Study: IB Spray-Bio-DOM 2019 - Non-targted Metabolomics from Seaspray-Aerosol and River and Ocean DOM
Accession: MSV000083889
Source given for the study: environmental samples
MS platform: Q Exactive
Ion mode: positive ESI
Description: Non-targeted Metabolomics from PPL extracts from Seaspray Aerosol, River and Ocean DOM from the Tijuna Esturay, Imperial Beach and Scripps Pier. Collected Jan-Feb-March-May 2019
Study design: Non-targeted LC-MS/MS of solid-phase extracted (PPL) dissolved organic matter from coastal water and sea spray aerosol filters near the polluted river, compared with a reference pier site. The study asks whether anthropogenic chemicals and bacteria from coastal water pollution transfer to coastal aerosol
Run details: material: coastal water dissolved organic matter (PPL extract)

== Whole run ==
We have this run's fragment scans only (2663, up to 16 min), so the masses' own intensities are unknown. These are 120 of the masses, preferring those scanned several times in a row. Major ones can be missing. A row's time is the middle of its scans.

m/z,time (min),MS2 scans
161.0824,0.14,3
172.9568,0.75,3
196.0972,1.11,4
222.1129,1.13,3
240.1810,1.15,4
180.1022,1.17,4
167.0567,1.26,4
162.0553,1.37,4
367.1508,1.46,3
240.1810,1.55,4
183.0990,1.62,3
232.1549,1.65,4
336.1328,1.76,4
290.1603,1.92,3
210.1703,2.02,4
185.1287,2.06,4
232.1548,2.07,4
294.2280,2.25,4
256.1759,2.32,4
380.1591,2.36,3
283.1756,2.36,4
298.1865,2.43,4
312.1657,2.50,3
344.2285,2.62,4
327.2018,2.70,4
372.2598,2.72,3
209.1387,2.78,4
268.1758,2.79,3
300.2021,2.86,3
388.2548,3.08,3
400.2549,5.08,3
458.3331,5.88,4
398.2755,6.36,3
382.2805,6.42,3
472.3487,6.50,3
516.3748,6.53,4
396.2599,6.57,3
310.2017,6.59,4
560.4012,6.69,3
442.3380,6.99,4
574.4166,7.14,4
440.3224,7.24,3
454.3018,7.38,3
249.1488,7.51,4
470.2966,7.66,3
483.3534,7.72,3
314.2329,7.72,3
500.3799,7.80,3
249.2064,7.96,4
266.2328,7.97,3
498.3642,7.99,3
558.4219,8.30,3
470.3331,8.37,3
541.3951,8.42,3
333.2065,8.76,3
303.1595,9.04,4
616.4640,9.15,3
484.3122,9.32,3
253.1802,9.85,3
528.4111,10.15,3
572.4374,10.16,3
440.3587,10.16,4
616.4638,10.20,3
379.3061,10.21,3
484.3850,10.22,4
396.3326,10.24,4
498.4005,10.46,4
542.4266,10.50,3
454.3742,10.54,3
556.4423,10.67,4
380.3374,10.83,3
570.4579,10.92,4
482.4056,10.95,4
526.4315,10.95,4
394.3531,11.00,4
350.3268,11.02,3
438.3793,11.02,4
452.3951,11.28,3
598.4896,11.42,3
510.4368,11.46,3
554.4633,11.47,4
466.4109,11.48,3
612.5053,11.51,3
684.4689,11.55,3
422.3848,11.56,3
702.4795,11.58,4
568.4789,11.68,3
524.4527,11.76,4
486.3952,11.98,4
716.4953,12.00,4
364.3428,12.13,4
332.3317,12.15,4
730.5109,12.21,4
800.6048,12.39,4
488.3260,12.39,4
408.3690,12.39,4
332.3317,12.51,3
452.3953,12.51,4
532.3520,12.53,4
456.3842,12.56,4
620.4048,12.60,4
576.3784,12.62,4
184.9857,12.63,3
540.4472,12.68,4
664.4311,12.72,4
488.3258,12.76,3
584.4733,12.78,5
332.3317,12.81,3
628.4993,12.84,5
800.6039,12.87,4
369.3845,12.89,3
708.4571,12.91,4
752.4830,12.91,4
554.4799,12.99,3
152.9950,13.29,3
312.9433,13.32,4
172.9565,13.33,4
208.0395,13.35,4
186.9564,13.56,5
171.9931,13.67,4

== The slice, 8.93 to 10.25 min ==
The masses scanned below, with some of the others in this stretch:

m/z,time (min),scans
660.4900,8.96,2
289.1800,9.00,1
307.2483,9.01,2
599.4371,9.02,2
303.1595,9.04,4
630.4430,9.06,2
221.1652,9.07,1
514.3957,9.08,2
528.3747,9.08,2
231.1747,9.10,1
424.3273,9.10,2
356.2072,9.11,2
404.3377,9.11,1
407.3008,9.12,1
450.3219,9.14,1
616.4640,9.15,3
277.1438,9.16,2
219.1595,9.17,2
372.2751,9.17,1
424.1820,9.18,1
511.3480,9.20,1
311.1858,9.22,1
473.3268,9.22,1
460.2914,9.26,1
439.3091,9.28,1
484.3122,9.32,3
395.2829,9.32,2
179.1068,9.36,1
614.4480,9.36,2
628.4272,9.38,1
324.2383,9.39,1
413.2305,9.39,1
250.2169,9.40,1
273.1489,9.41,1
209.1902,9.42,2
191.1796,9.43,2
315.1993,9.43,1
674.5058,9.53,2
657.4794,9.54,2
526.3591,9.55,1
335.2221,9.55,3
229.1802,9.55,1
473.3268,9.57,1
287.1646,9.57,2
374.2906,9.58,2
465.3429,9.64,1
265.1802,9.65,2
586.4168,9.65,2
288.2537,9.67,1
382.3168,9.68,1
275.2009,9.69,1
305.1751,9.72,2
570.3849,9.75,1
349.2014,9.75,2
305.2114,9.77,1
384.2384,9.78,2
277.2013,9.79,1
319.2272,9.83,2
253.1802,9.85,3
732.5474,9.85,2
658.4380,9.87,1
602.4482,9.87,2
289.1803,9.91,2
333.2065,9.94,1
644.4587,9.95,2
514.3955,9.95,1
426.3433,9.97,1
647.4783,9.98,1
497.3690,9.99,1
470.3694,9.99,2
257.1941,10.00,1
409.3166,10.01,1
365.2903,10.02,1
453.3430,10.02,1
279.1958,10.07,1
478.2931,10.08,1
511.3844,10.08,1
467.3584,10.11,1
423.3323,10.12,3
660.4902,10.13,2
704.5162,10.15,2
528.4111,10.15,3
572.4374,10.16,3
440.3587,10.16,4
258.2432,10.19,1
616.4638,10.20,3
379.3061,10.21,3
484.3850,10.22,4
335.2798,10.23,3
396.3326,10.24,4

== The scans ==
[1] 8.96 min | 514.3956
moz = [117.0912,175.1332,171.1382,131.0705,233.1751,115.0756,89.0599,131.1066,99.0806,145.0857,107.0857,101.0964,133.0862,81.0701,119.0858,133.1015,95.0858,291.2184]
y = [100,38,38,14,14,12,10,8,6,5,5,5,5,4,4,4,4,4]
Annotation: C25H56NO9+; most likely C25H52O9 as [M+NH4]+. No structure assigned. Confidence 0.96. Likely class: Organooxygen compounds.
Peaks:
m/z 81.0701 C6H9+
m/z 89.0599 C4H9O2+
m/z 99.0806 C6H11O+
m/z 101.0964 C6H13O+
m/z 107.0857 C8H11+
m/z 115.0756 C6H11O2+
m/z 117.0912 C6H13O2+
m/z 119.0858 C9H11+
m/z 131.0705 C6H11O3+
m/z 131.1066 C7H15O2+
m/z 145.0857 C7H13O3+
m/z 171.1382 C10H19O2+
m/z 175.1332 C9H19O3+
m/z 233.1751 C12H25O4+

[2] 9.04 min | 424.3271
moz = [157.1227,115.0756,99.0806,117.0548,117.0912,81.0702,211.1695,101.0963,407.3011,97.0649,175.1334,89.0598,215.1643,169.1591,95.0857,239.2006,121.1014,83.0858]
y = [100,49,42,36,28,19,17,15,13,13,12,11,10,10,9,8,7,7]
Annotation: C21H46NO7+; most likely C21H42O7 as [M+NH4]+. No structure assigned. Confidence 0.91. Likely class: Organooxygen compounds.
Peaks:
m/z 81.0702 C6H9+
m/z 83.0858 C6H11+
m/z 89.0598 C4H9O2+
m/z 95.0857 C7H11+
m/z 97.0649 C6H9O+
m/z 99.0806 C6H11O+
m/z 101.0963 C6H13O+
m/z 115.0756 C6H11O2+
m/z 117.0548 C5H9O3+
m/z 117.0912 C6H13O2+
m/z 121.1014 C9H13+
m/z 157.1227 C9H17O2+
m/z 169.1591 C11H21O+
m/z 175.1334 C9H19O3+
m/z 211.1695 C13H23O2+
m/z 215.1643 C12H23O3+
m/z 407.3011 C21H43O7+ loss of NH3
Chance of each structure for C21H42O7 [M+NH4]+:
C=CCOCC(C)OCC(C)OCC(C)OCC(C)OCC(C)OCC(C)O (33%)
C=CCOCCCOCCCOCCCOCCCOCCCOCCCO (in silico) (4%)
other (63%)

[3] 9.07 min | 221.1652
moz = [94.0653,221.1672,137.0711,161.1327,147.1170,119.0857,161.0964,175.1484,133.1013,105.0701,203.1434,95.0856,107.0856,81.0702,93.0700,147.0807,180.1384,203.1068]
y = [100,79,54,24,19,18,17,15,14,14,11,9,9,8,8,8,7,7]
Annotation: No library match. Candidate ion formulas, none certain: C13H21N2O+ 0.73. Top candidate: [M+H]+ of C13H20N2O. Under C13H21N2O+: assigned product ions: 180.1384 C11H18NO+, 161.1327 C12H17+, 161.0964 C11H13O+, 147.1170 C11H15+, 147.0807 C10H11O+, 137.0711 C7H9N2O+, 119.0857 C9H11+, 107.0856 C8H11+, 105.0701 C8H9+, 95.0856 C7H11+, 94.0653 C6H8N+, 93.0700 C7H9+, 81.0702 C6H9+.

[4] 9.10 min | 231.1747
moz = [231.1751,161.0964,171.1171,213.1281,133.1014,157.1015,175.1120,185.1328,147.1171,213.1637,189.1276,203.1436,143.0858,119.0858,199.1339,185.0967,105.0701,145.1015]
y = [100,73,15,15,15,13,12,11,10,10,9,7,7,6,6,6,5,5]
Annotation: Composition C16H23O+; not identified further. Confidence 0.99.
Peaks:
m/z 105.0701 C8H9+
m/z 119.0858 C9H11+
m/z 143.0858 C11H11+ loss of C5H12O
m/z 145.1015 C11H13+ loss of C5H10O
m/z 147.1171 C11H15+ loss of C5H8O
m/z 157.1015 C12H13+ loss of C4H10O
m/z 161.0964 C11H13O+ loss of C5H10
m/z 171.1171 C13H15+ loss of C3H8O
m/z 175.1120 C12H15O+ loss of C4H8
m/z 185.1328 C14H17+ loss of C2H6O
m/z 189.1276 C13H17O+ loss of C3H6
m/z 203.1436 C14H19O+ loss of C2H4
m/z 213.1637 C16H21+ loss of H2O
m/z 231.1751 precursor

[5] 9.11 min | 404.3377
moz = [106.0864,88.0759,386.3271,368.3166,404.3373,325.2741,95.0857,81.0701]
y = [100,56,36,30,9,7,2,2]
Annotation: C22H46NO5+; most likely C22H45NO5 as [M+H]+. No structure assigned. Confidence 0.99. Likely class: Fatty Acyls.
Peaks:
m/z 88.0759 C4H10NO+
m/z 106.0864 C4H12NO2+
m/z 325.2741 C20H37O3+
m/z 368.3166 C22H42NO3+ loss of 2 H2O
m/z 386.3271 C22H44NO4+ loss of H2O
m/z 404.3373 precursor
Chance of each structure for C22H45NO5 [M+H]+:
CCCCCCCCC(O)C(O)CCCCCCCC(=O)N(CCO)CCO (in silico) (15%)
other (85%)

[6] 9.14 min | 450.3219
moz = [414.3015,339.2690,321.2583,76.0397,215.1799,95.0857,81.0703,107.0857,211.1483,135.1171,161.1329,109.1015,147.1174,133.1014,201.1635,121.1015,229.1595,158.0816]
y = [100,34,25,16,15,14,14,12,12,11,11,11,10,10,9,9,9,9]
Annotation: Glycoursodeoxycholic acid, CC(CCC(=O)NCC(=O)O)C1CCC2C3C(O)CC4CC(O)CCC4(C)C3CCC12C or a close isomer (C26H43NO5, [M+H]+). Confidence 0.96. Likely class: Steroids and steroid derivatives.
Peaks:
m/z 76.0397 C2H6NO2+
m/z 81.0703 C6H9+
m/z 95.0857 C7H11+
m/z 107.0857 C8H11+
m/z 109.1015 C8H13+
m/z 121.1015 C9H13+
m/z 135.1171 C10H15+
m/z 147.1174 C11H15+
m/z 158.0816 C7H12NO3+
m/z 161.1329 C12H17+
m/z 201.1635 C15H21+
m/z 211.1483 C16H19+
m/z 215.1799 C16H23+
m/z 229.1595 C16H21O+
m/z 321.2583 C24H33+
m/z 339.2690 C24H35O+
m/z 414.3015 C26H40NO3+ loss of 2 H2O

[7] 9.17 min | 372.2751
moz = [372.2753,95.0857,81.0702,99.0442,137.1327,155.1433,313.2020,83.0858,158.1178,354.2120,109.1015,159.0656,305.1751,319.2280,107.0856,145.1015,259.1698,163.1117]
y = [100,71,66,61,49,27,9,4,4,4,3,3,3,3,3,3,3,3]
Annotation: Composition C20H38NO5+; not identified further. Confidence 0.99.
Peaks:
m/z 81.0702 C6H9+
m/z 83.0858 C6H11+
m/z 95.0857 C7H11+
m/z 99.0442 C5H7O2+
m/z 107.0856 C8H11+
m/z 109.1015 C8H13+
m/z 137.1327 C10H17+
m/z 145.1015 C11H13+
m/z 155.1433 C10H19O+
m/z 158.1178 C8H16NO2+
m/z 159.0656 C7H11O4+
m/z 259.1698 C17H23O2+
m/z 313.2020 C17H29O5+ loss of C3H9N
m/z 319.2280 C20H31O3+ loss of 2 H2O + NH3
m/z 372.2753 precursor

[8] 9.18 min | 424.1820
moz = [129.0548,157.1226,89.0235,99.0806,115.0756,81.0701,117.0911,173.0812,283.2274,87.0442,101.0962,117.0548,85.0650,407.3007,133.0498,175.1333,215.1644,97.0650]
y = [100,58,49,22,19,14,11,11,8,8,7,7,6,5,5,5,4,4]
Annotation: C17H30NO11+; most likely C17H26O11 as [M+NH4]+. No structure assigned. Confidence 0.79. Likely class: Carboxylic acids and derivatives.
Peaks:
m/z 81.0701 C6H9+
m/z 85.0650 C5H9O+
m/z 87.0442 C4H7O2+
m/z 89.0235 C3H5O3+
m/z 97.0650 C6H9O+
m/z 99.0806 C6H11O+
m/z 101.0962 C6H13O+
m/z 115.0756 C6H11O2+
m/z 117.0548 C5H9O3+
m/z 117.0911 C6H13O2+
m/z 129.0548 C6H9O3+
m/z 133.0498 C5H9O4+
m/z 157.1226 C9H17O2+
m/z 173.0812 C8H13O4+
m/z 175.1333 C9H19O3+
m/z 215.1644 C12H23O3+
Chance of each structure for C17H26O11 [M+NH4]+:
C=CCOC(=O)OCCOCCOC(=O)OCCOCCOC(=O)OCC=C (in silico) (14%)
other (86%)

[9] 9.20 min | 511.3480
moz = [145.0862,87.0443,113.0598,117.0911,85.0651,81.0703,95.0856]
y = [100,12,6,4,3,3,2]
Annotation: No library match. Candidate ion formulas, none certain: C25H51O10+ 0.79. Top candidate: [M+H]+ of C25H50O10. Under C25H51O10+: assigned product ions: 145.0862 C7H13O3+, 113.0598 C6H9O2+, 87.0443 C4H7O2+.

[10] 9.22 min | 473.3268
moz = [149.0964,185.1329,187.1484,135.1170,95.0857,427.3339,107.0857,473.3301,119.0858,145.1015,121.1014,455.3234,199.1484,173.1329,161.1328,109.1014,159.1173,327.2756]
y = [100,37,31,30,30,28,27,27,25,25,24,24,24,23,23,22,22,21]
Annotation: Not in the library, but it fragments like Platanic acid (CC(=O)C1CCC2(C(=O)O)CCC3(C)C(CCC4C5(C)CCC(O)C(C)(C)C5CCC43C)C12) offset by +13.9793 = +O -H2. Ion C29H45O5+, neutral C29H44O5. The formula is firmer than the structure.
Peaks:
m/z 95.0857 C7H11+
m/z 107.0857 C8H11+
m/z 109.1014 C8H13+
m/z 119.0858 C9H11+
m/z 121.1014 C9H13+
m/z 135.1170 C10H15+
m/z 145.1015 C11H13+
m/z 149.0964 C10H13O+
m/z 159.1173 C12H15+
m/z 161.1328 C12H17+
m/z 173.1329 C13H17+
m/z 185.1329 C14H17+
m/z 187.1484 C14H19+
m/z 473.3301 precursor

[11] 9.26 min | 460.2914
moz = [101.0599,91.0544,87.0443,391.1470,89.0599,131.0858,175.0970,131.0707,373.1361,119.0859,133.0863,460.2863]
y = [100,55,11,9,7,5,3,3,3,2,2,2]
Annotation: Tentative composition C23H42NO8+. This ion alone may not settle the call. Confidence 0.58.
Peaks:
m/z 87.0443 C4H7O2+
m/z 89.0599 C4H9O2+
m/z 91.0544 C7H7+
m/z 101.0599 C5H9O2+
m/z 131.0858 C10H11+
m/z 460.2863 precursor

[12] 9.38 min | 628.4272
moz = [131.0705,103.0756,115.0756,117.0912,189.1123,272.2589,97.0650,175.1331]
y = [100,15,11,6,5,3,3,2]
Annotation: C30H62NO12+; most likely C30H58O12 as [M+NH4]+. No structure assigned. Confidence 0.78.
Peaks:
m/z 103.0756 C5H11O2+
m/z 115.0756 C6H11O2+
m/z 117.0912 C6H13O2+
m/z 131.0705 C6H11O3+
m/z 189.1123 C9H17O4+

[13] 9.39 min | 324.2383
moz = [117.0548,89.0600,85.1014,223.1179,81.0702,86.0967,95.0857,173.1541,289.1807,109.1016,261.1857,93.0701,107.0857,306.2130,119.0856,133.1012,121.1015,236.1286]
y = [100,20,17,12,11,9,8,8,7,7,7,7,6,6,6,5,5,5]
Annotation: C15H34NO6+; most likely C15H30O6 as [M+NH4]+. No structure assigned. A better scan would help confirm this. Confidence 0.85.
Peaks:
m/z 81.0702 C6H9+
m/z 85.1014 C6H13+
m/z 89.0600 C4H9O2+
m/z 93.0701 C7H9+
m/z 95.0857 C7H11+
m/z 107.0857 C8H11+
m/z 109.1016 C8H13+
m/z 117.0548 C5H9O3+
m/z 119.0856 C9H11+
m/z 121.1015 C9H13+
m/z 173.1541 C10H21O2+
m/z 223.1179 C9H19O6+
Chance of each structure for C15H30O6 [M+NH4]+:
methyl 2-[2-[2-(2-hexoxyethoxy)ethoxy]ethoxy]acetate, CCCCCCOCCOCCOCCOCC(=O)OC (in silico) (17%)
other (83%)

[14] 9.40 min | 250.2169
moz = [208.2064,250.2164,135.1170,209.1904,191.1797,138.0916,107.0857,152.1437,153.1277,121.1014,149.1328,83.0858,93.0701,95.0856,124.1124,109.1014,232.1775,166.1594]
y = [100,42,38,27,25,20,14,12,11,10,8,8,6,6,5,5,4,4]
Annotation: Composition C16H28NO+; not identified further. Confidence 0.99.
Peaks:
m/z 83.0858 C6H11+
m/z 93.0701 C7H9+
m/z 95.0856 C7H11+
m/z 107.0857 C8H11+
m/z 109.1014 C8H13+
m/z 121.1014 C9H13+
m/z 124.1124 C8H14N+
m/z 135.1170 C10H15+
m/z 138.0916 C8H12NO+
m/z 149.1328 C11H17+
m/z 152.1437 C10H18N+ loss of C6H10O
m/z 153.1277 C10H17O+ loss of C6H11N
m/z 166.1594 C11H20N+ loss of C5H8O
m/z 191.1797 C14H23+ loss of C2H5NO
m/z 208.2064 C14H26N+ loss of C2H2O
m/z 209.1904 C14H25O+ loss of C2H3N
m/z 250.2164 precursor

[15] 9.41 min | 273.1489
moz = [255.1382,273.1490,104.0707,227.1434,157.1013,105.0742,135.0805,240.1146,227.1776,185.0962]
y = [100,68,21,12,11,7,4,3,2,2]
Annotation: Composition C17H21O3+; not identified further. Confidence 0.99.
Peaks:
m/z 157.1013 C12H13+
m/z 227.1434 C16H19O+ loss of CH2O2
m/z 255.1382 C17H19O2+ loss of H2O
m/z 273.1490 precursor

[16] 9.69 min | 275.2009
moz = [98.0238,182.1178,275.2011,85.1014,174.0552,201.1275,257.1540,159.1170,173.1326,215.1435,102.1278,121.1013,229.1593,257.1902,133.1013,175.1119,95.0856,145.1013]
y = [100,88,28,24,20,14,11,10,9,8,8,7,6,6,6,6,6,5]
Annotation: Composition C18H27O2+; not identified further. Much of the strong signal is not assigned to this ion.

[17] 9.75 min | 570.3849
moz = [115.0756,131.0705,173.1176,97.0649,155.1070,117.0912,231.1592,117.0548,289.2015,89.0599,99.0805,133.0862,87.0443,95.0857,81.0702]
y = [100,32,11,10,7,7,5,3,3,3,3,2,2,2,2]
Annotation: C27H56NO11+; most likely C27H52O11 as [M+NH4]+. No structure assigned. Confidence 0.88.
Peaks:
m/z 97.0649 C6H9O+
m/z 115.0756 C6H11O2+
m/z 117.0912 C6H13O2+
m/z 131.0705 C6H11O3+
m/z 155.1070 C9H15O2+
m/z 173.1176 C9H17O3+
m/z 231.1592 C12H23O4+

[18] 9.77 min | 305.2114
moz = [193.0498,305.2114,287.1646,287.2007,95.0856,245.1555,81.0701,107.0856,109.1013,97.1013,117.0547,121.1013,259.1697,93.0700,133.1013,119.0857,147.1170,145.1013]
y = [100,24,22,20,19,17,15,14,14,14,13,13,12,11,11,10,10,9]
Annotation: Composition C19H29O3+; not identified further. Confidence 1.00.
Peaks:
m/z 81.0701 C6H9+
m/z 93.0700 C7H9+
m/z 95.0856 C7H11+
m/z 97.1013 C7H13+
m/z 107.0856 C8H11+
m/z 109.1013 C8H13+
m/z 117.0547 C5H9O3+
m/z 119.0857 C9H11+
m/z 121.1013 C9H13+
m/z 145.1013 C11H13+
m/z 147.1170 C11H15+
m/z 259.1697 C17H23O2+ loss of C2H6O
m/z 287.2007 C19H27O2+ loss of H2O
m/z 305.2114 precursor

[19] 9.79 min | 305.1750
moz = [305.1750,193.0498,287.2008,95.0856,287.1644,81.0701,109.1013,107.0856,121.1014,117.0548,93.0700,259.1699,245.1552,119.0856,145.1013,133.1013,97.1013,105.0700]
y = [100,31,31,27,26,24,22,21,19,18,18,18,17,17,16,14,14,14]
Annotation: Tentatively C=C1CCC(C2CC(=O)OC2=O)C(=O)CCC2C1CC2(C)C or a related isomer (C18H24O4, [M+H]+). Confidence 0.54.
Peaks:
m/z 81.0701 C6H9+
m/z 93.0700 C7H9+
m/z 95.0856 C7H11+
m/z 97.1013 C7H13+
m/z 105.0700 C8H9+
m/z 107.0856 C8H11+
m/z 109.1013 C8H13+
m/z 117.0548 C5H9O3+
m/z 119.0856 C9H11+
m/z 121.1014 C9H13+
m/z 145.1013 C11H13+
m/z 193.0498 C10H9O4+
m/z 259.1699 C17H23O2+ loss of CH2O2
m/z 287.1644 C18H23O3+ loss of H2O
m/z 305.1750 precursor
Chance of each structure for C18H24O4 [M+H]+:
C=C1CCC(C2CC(=O)OC2=O)C(=O)CCC2C1CC2(C)C (27%)
other (73%)

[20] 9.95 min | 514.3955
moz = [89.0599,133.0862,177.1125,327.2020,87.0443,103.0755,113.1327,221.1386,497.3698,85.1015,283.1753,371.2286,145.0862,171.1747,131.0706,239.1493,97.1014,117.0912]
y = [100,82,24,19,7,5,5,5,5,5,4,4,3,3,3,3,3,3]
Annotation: [M+NH4]+ of C25H52O9; best candidate, uncertain: CCCCCCCCCOCCOCCOCCOCCOCCOCCOCCOCCO. Confidence 0.63. Likely class: Organooxygen compounds.
Peaks:
m/z 85.1015 C6H13+
m/z 87.0443 C4H7O2+
m/z 89.0599 C4H9O2+
m/z 103.0755 C5H11O2+
m/z 113.1327 C8H17+
m/z 177.1125 C8H17O4+
m/z 221.1386 C10H21O5+
m/z 327.2020 C14H31O8+
m/z 497.3698 C25H53O9+ loss of NH3
Chance of each structure for C25H52O9 [M+NH4]+:
CCCCCCCCCOCCOCCOCCOCCOCCOCCOCCOCCO (63%)
other (37%)

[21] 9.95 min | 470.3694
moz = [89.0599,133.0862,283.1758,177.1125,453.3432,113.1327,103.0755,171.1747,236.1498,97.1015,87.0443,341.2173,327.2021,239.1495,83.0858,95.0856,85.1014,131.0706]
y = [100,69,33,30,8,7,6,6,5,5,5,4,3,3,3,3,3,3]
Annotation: [M+NH4]+ of C23H48O8; best candidate, uncertain: CCCCCCCCCOCCOCCOCCOCCOCCOCCOCCO. Confidence 0.59. Likely class: Organooxygen compounds.
Peaks:
m/z 87.0443 C4H7O2+
m/z 89.0599 C4H9O2+
m/z 97.1015 C7H13+
m/z 103.0755 C5H11O2+
m/z 113.1327 C8H17+
m/z 171.1747 C11H23O+
m/z 177.1125 C8H17O4+
m/z 236.1498 C10H22NO5+
m/z 283.1758 C12H27O7+
m/z 341.2173 C15H33O8+
m/z 453.3432 C23H49O8+ loss of NH3
Chance of each structure for C23H48O8 [M+NH4]+:
CCCCCCCCCOCCOCCOCCOCCOCCOCCOCCO (59%)
other (41%)

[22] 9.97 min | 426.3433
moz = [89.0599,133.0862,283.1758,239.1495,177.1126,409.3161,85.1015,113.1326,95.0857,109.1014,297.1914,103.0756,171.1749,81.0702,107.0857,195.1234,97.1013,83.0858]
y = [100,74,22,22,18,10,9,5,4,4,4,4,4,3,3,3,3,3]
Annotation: [M+NH4]+ of C21H44O7; best candidate, uncertain: CCCCCCCCCOCCOCCOCCOCCOCCOCCO. Confidence 0.63. Likely class: Organooxygen compounds.
Peaks:
m/z 85.1015 C6H13+
m/z 89.0599 C4H9O2+
m/z 95.0857 C7H11+
m/z 113.1326 C8H17+
m/z 177.1126 C8H17O4+
m/z 239.1495 C10H23O6+
m/z 283.1758 C12H27O7+
m/z 409.3161 C21H45O7+ loss of NH3
Chance of each structure for C21H44O7 [M+NH4]+:
CCCCCCCCCOCCOCCOCCOCCOCCOCCO (63%)
other (37%)

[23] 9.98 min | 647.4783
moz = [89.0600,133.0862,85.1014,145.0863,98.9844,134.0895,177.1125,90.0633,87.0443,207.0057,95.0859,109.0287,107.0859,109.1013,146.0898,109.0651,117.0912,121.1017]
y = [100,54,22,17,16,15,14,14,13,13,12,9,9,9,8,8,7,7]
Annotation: C31H68NO12+; most likely C31H64O12 as [M+NH4]+. No structure assigned. The selected precursor is its M+1 isotope peak. Confidence 0.77.

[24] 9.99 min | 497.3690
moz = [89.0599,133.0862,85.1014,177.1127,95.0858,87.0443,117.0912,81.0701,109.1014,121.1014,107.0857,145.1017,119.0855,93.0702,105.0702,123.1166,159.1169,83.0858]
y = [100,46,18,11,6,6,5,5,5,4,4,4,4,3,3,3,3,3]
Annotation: Comes out with scan 20, and the two masses fit one molecule, C25H52O9, as [M+NH4]+ there and [M+H]+ here. That would make the ion C25H53O9+.
Peaks:
m/z 81.0701 C6H9+
m/z 85.1014 C6H13+
m/z 87.0443 C4H7O2+
m/z 89.0599 C4H9O2+
m/z 95.0858 C7H11+
m/z 107.0857 C8H11+
m/z 109.1014 C8H13+
m/z 117.0912 C6H13O2+
m/z 121.1014 C9H13+
m/z 145.1017 C11H13+
m/z 177.1127 C8H17O4+

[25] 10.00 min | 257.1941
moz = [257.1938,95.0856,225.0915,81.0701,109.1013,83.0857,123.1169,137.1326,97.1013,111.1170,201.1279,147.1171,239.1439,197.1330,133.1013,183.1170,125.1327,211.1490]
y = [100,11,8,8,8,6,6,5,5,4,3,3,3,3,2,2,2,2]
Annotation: C15H29OS+; most likely C15H28OS as [M+H]+. No structure assigned. Confidence 0.82.
Peaks:
m/z 81.0701 C6H9+
m/z 83.0857 C6H11+
m/z 95.0856 C7H11+
m/z 97.1013 C7H13+
m/z 109.1013 C8H13+
m/z 111.1170 C8H15+
m/z 123.1169 C9H15+
m/z 125.1327 C9H17+
m/z 137.1326 C10H17+
m/z 257.1938 precursor

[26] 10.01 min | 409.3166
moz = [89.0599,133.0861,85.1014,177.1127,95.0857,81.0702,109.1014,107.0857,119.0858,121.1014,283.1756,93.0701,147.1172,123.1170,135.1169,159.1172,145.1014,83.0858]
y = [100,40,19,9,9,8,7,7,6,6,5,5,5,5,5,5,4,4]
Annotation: Appears at about the same time as scan 22, and the two masses fit one molecule, C21H44O7, as [M+NH4]+ there and [M+H]+ here. That would make the ion C21H45O7+.
Peaks:
m/z 81.0702 C6H9+
m/z 83.0858 C6H11+
m/z 85.1014 C6H13+
m/z 89.0599 C4H9O2+
m/z 93.0701 C7H9+
m/z 95.0857 C7H11+
m/z 107.0857 C8H11+
m/z 109.1014 C8H13+
m/z 119.0858 C9H11+
m/z 121.1014 C9H13+
m/z 123.1170 C9H15+
m/z 135.1169 C10H15+
m/z 145.1014 C11H13+
m/z 147.1172 C11H15+
m/z 159.1172 C12H15+
m/z 177.1127 C8H17O4+
m/z 283.1756 C12H27O7+
Chance of each structure for C21H44O7 [M+H]+:
CCCCCCCCCOCCOCCOCCOCCOCCOCCO (37%)
other (63%)

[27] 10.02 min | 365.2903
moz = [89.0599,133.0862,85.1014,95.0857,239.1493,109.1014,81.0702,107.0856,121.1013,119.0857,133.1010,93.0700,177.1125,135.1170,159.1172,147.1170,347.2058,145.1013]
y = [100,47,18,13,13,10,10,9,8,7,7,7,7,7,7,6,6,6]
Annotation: C19H41O6+; most likely C19H40O6 as [M+H]+. No structure assigned. Confidence 0.94. Likely class: Organooxygen compounds.
Peaks:
m/z 81.0702 C6H9+
m/z 85.1014 C6H13+
m/z 89.0599 C4H9O2+
m/z 93.0700 C7H9+
m/z 95.0857 C7H11+
m/z 107.0856 C8H11+
m/z 109.1014 C8H13+
m/z 119.0857 C9H11+
m/z 121.1013 C9H13+
m/z 135.1170 C10H15+
m/z 145.1013 C11H13+
m/z 147.1170 C11H15+
m/z 159.1172 C12H15+
m/z 177.1125 C8H17O4+
m/z 239.1493 C10H23O6+
Chance of each structure for C19H40O6 [M+H]+:
3,6,9,12,15-Pentaoxatetracosan-1-ol, CCCCCCCCCOCCOCCOCCOCCOCCO (44%)
CCCCCC(C)CCOCCOCCOCCOCCOCCO (6%)
CCCCCCC(C)COCCOCCOCCOCCOCCO (4%)
CC(C)CCCCCCOCCOCCOCCOCCOCCO (4%)
CCC(C)CCCCCOCCOCCOCCOCCOCCO (3%)
other (39%)

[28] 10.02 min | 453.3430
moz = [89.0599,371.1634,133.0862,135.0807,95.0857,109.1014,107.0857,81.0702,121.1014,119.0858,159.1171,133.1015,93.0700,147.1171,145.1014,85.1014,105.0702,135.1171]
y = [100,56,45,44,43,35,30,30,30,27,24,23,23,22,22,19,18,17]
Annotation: Comes out with scan 21, and together they fit one molecule, C23H48O8, as [M+NH4]+ there and [M+H]+ here. So this ion is probably C23H49O8+.
Peaks:
m/z 81.0702 C6H9+
m/z 85.1014 C6H13+
m/z 89.0599 C4H9O2+
m/z 93.0700 C7H9+
m/z 95.0857 C7H11+
m/z 105.0702 C8H9+
m/z 107.0857 C8H11+
m/z 109.1014 C8H13+
m/z 119.0858 C9H11+
m/z 121.1014 C9H13+
m/z 135.0807 C9H11O+
m/z 135.1171 C10H15+
m/z 145.1014 C11H13+
m/z 147.1171 C11H15+
m/z 159.1171 C12H15+
Chance of each structure for C23H48O8 [M+H]+:
CCCCCCCCCOCCOCCOCCOCCOCCOCCOCCO (19%)
other (81%)

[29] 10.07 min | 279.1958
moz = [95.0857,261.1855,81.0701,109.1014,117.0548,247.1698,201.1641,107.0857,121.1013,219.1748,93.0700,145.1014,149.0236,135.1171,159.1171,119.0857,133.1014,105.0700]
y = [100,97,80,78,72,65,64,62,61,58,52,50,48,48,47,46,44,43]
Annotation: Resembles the [M+H-H2O]+ spectrum of 5-hydroxyculmorin (CC1(C)C(O)CCC2(C)C3C(O)CC2(C)C(O)C31, m/z 237.1849); the precursor differs by +C2H2O. Ion formula C17H27O3+. The formula is firmer than the structure.
Peaks:
m/z 81.0701 C6H9+
m/z 93.0700 C7H9+
m/z 95.0857 C7H11+
m/z 105.0700 C8H9+
m/z 107.0857 C8H11+
m/z 109.1014 C8H13+
m/z 119.0857 C9H11+
m/z 121.1013 C9H13+
m/z 135.1171 C10H15+
m/z 145.1014 C11H13+
m/z 159.1171 C12H15+
m/z 201.1641 C15H21+ loss of C2H6O3
m/z 219.1748 C15H23O+ loss of C2H4O2
m/z 261.1855 C17H25O2+ loss of H2O

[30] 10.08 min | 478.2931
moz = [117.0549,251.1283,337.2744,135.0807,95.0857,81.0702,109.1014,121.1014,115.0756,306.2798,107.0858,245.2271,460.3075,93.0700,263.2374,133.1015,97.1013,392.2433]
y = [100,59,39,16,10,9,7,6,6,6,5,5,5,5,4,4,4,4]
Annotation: lysophosphatidylethanolamine; LPE 18:2; C23H44NO7P; [M+H]+.
Peaks:
m/z 81.0702 C6H9+
m/z 93.0700 C7H9+
m/z 95.0857 C7H11+
m/z 97.1013 C7H13+
m/z 107.0858 C8H11+
m/z 109.1014 C8H13+
m/z 115.0756 C6H11O2+
m/z 117.0549 C5H9O3+
m/z 121.1014 C9H13+
m/z 135.0807 C9H11O+
m/z 245.2271 C18H29+
m/z 251.1283 C14H19O4+
m/z 263.2374 C18H31O+
m/z 306.2798 C20H36NO+
m/z 337.2744 C21H37O3+

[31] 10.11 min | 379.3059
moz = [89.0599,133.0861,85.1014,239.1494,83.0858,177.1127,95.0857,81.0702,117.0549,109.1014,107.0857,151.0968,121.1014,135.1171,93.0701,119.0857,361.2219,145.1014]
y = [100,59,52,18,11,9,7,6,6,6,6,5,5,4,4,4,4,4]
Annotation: Composition C20H43O6+; not identified further. Confidence 1.00. Likely class: Organooxygen compounds.
Peaks:
m/z 81.0702 C6H9+
m/z 83.0858 C6H11+
m/z 85.1014 C6H13+
m/z 89.0599 C4H9O2+
m/z 93.0701 C7H9+
m/z 95.0857 C7H11+
m/z 107.0857 C8H11+
m/z 109.1014 C8H13+
m/z 117.0549 C5H9O3+
m/z 119.0857 C9H11+
m/z 121.1014 C9H13+
m/z 135.1171 C10H15+
m/z 151.0968 C6H15O4+
m/z 177.1127 C8H17O4+
m/z 239.1494 C10H23O6+

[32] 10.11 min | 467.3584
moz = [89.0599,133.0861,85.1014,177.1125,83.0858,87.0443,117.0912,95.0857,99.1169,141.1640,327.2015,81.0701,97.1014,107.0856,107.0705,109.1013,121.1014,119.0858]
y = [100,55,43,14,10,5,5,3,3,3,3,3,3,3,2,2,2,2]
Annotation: C24H51O8+; most likely C24H50O8 as [M+H]+. No structure assigned. Confidence 0.97. Likely class: Organooxygen compounds.
Peaks:
m/z 83.0858 C6H11+
m/z 85.1014 C6H13+
m/z 87.0443 C4H7O2+
m/z 89.0599 C4H9O2+
m/z 117.0912 C6H13O2+
m/z 177.1125 C8H17O4+
Chance of each structure for C24H50O8 [M+H]+:
CCCCCCCCCCOCCOCCOCCOCCOCCOCCOCCO (47%)
other (53%)

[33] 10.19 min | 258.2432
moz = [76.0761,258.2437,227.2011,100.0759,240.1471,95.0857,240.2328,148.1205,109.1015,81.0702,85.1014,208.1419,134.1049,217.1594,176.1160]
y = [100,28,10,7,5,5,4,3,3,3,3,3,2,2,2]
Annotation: Formula C15H31NO2, ion [M+H]+. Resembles Lauric isopropanolamide (CCCCCCCCCCCC(=O)NCC(C)O) but not peak for peak; possibly an isomer. The spectrum does not place double bonds or branches. Belongs to Lipids and lipid-like molecules > Fatty Acyls.
Peaks:
m/z 76.0761 C3H10NO+
m/z 81.0702 C6H9+
m/z 85.1014 C6H13+
m/z 95.0857 C7H11+
m/z 109.1015 C8H13+
m/z 240.2328 C15H30NO+ loss of H2O
m/z 258.2437 precursor

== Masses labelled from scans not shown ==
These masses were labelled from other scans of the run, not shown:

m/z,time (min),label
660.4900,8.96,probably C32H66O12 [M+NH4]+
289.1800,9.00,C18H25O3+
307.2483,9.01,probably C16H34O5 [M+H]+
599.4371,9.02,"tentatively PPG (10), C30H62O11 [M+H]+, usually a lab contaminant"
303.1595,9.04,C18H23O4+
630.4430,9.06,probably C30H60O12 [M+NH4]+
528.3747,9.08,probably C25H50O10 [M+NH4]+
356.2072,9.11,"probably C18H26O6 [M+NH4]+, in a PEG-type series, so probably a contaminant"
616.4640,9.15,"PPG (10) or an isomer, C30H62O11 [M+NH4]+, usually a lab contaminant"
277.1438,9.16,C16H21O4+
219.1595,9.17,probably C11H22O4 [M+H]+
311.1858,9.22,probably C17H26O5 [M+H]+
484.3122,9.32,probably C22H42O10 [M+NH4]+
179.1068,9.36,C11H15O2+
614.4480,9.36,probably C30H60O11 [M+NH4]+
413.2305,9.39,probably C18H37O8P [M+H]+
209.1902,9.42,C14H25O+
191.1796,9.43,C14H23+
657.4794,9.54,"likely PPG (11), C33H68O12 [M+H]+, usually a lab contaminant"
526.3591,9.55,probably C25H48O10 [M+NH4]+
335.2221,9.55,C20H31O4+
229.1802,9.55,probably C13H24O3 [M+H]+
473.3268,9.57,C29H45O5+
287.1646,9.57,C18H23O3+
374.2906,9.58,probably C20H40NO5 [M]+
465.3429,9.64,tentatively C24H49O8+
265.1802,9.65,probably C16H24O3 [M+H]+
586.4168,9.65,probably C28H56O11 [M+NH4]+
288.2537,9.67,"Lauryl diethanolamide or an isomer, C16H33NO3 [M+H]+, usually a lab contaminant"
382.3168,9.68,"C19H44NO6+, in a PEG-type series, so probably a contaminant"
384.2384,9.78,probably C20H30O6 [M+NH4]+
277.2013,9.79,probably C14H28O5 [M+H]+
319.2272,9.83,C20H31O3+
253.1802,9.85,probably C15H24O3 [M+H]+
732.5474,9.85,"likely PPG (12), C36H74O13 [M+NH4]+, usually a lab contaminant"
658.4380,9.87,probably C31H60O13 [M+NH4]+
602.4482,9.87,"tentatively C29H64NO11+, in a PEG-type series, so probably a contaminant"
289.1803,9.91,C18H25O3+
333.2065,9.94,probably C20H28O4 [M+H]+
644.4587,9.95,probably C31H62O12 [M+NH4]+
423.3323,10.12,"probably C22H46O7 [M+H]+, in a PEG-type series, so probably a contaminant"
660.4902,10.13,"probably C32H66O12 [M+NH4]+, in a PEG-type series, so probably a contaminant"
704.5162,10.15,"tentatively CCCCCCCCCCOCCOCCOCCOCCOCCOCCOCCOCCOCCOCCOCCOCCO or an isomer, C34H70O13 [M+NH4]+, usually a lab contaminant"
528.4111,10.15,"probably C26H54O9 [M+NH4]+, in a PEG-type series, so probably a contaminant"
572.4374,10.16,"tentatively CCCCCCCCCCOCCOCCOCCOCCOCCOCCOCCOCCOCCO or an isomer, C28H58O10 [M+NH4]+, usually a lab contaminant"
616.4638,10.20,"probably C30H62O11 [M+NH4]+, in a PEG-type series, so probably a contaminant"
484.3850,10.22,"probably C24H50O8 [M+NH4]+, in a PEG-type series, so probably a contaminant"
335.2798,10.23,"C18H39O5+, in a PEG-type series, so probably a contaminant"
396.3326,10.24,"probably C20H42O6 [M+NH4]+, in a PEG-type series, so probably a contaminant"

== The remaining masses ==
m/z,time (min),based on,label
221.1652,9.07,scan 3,unassigned
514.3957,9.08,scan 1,probably C25H52O9 [M+NH4]+
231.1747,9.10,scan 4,C16H23O+
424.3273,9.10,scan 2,probably C21H42O7 [M+NH4]+
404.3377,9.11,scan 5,probably C22H45NO5 [M+H]+
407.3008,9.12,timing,probably [M+H]+ of the molecule that gives 424.3273 (C21H42O7)
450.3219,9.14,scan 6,"Glycoursodeoxycholic acid or an isomer, C26H43NO5 [M+H]+"
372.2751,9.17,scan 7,C20H38NO5+
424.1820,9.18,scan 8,probably C17H26O11 [M+NH4]+
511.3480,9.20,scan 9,unassigned
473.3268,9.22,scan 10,C29H45O5+
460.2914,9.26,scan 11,tentatively C23H42NO8+
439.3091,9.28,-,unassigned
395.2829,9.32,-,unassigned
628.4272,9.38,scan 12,probably C30H58O12 [M+NH4]+
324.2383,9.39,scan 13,"probably C15H30O6 [M+NH4]+, in a PEG-type series, so probably a contaminant"
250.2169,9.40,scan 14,C16H28NO+
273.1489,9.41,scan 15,C17H21O3+
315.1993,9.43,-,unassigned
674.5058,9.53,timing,"probably [M+NH4]+ of the molecule that gives 657.4794 (likely PPG (11)), usually a lab contaminant"
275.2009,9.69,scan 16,probably C18H27O2+ (the spectrum may be mixed)
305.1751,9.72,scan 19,"tentatively C=C1CCC(C2CC(=O)OC2=O)C(=O)CCC2C1CC2(C)C or an isomer, C18H24O4 [M+H]+"
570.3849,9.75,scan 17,probably C27H52O11 [M+NH4]+
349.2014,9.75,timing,probably [M+H-H2O]+ of the molecule that gives 384.2384 (C20H30O6)
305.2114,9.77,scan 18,C19H29O3+
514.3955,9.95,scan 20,"tentatively CCCCCCCCCOCCOCCOCCOCCOCCOCCOCCOCCO, C25H52O9 [M+NH4]+, usually a lab contaminant"
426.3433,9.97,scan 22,"tentatively CCCCCCCCCOCCOCCOCCOCCOCCOCCO, C21H44O7 [M+NH4]+, usually a lab contaminant"
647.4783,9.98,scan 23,perhaps an isotope peak of C31H68NO12+
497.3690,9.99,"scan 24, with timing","probably [M+H]+ of the molecule that gives 514.3955 (tentatively CCCCCCCCCOCCOCCOCCOCCOCCOCCOCCOCCO), usually a lab contaminant"
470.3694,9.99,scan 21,"tentatively CCCCCCCCCOCCOCCOCCOCCOCCOCCOCCO, C23H48O8 [M+NH4]+, usually a lab contaminant"
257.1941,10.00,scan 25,probably C15H28OS [M+H]+
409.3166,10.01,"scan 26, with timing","probably [M+H]+ of the molecule that gives 426.3433 (tentatively CCCCCCCCCOCCOCCOCCOCCOCCOCCO), usually a lab contaminant"
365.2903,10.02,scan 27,probably C19H40O6 [M+H]+
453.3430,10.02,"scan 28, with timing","probably [M+H]+ of the molecule that gives 470.3694 (tentatively CCCCCCCCCOCCOCCOCCOCCOCCOCCOCCO), usually a lab contaminant"
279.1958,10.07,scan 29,C17H27O3+
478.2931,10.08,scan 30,"LPE 18:2, C23H44NO7P [M+H]+"
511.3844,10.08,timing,"probably [M+H]+ of the molecule that gives 528.4111 (C26H54O9), in a PEG-type series, so probably a contaminant"
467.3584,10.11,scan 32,"probably C24H50O8 [M+H]+, in a PEG-type series, so probably a contaminant"
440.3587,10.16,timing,"probably [M+NH4]+ of the molecule that gives 423.3323 (C22H46O7), in a PEG-type series, so probably a contaminant"
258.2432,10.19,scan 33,"tentatively Lauric isopropanolamide or an isomer, C15H31NO2 [M+H]+"
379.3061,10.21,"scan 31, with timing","probably [M+H]+ of the molecule that gives 396.3326 (C20H42O6), in a PEG-type series, so probably a contaminant"

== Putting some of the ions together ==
- At 9.10 min, 2 masses probably come from one molecule, C21H42O7: 424.3273 [M+NH4]+ and 407.3008 [M+H]+.
- At 9.54 min, 2 masses probably come from one molecule, likely PPG (11) (C33H68O12), usually a lab contaminant: 657.4794 [M+H]+ and 674.5058 [M+NH4]+.
- At 9.78 min, 2 masses probably come from one molecule, C20H30O6: 384.2384 [M+NH4]+ and 349.2014 [M+H-H2O]+.
- At 9.95 min, 2 masses probably come from one molecule, tentatively CCCCCCCCCOCCOCCOCCOCCOCCOCCOCCOCCO (C25H52O9), usually a lab contaminant: 514.3955 [M+NH4]+ and 497.3690 [M+H]+.
- At 9.97 min, 2 masses probably come from one molecule, tentatively CCCCCCCCCOCCOCCOCCOCCOCCOCCO (C21H44O7), usually a lab contaminant: 426.3433 [M+NH4]+ and 409.3166 [M+H]+.
- At 9.99 min, 2 masses probably come from one molecule, tentatively CCCCCCCCCOCCOCCOCCOCCOCCOCCOCCO (C23H48O8), usually a lab contaminant: 470.3694 [M+NH4]+ and 453.3430 [M+H]+.
- At 10.12 min, 2 masses probably come from one molecule, C22H46O7, in a PEG-type series, so probably a contaminant: 423.3323 [M+H]+ and 440.3587 [M+NH4]+.
- At 10.15 min, 2 masses probably come from one molecule, C26H54O9, in a PEG-type series, so probably a contaminant: 528.4111 [M+NH4]+ and 511.3844 [M+H]+.
- At 10.24 min, 2 masses probably come from one molecule, C20H42O6, in a PEG-type series, so probably a contaminant: 396.3326 [M+NH4]+ and 379.3061 [M+H]+.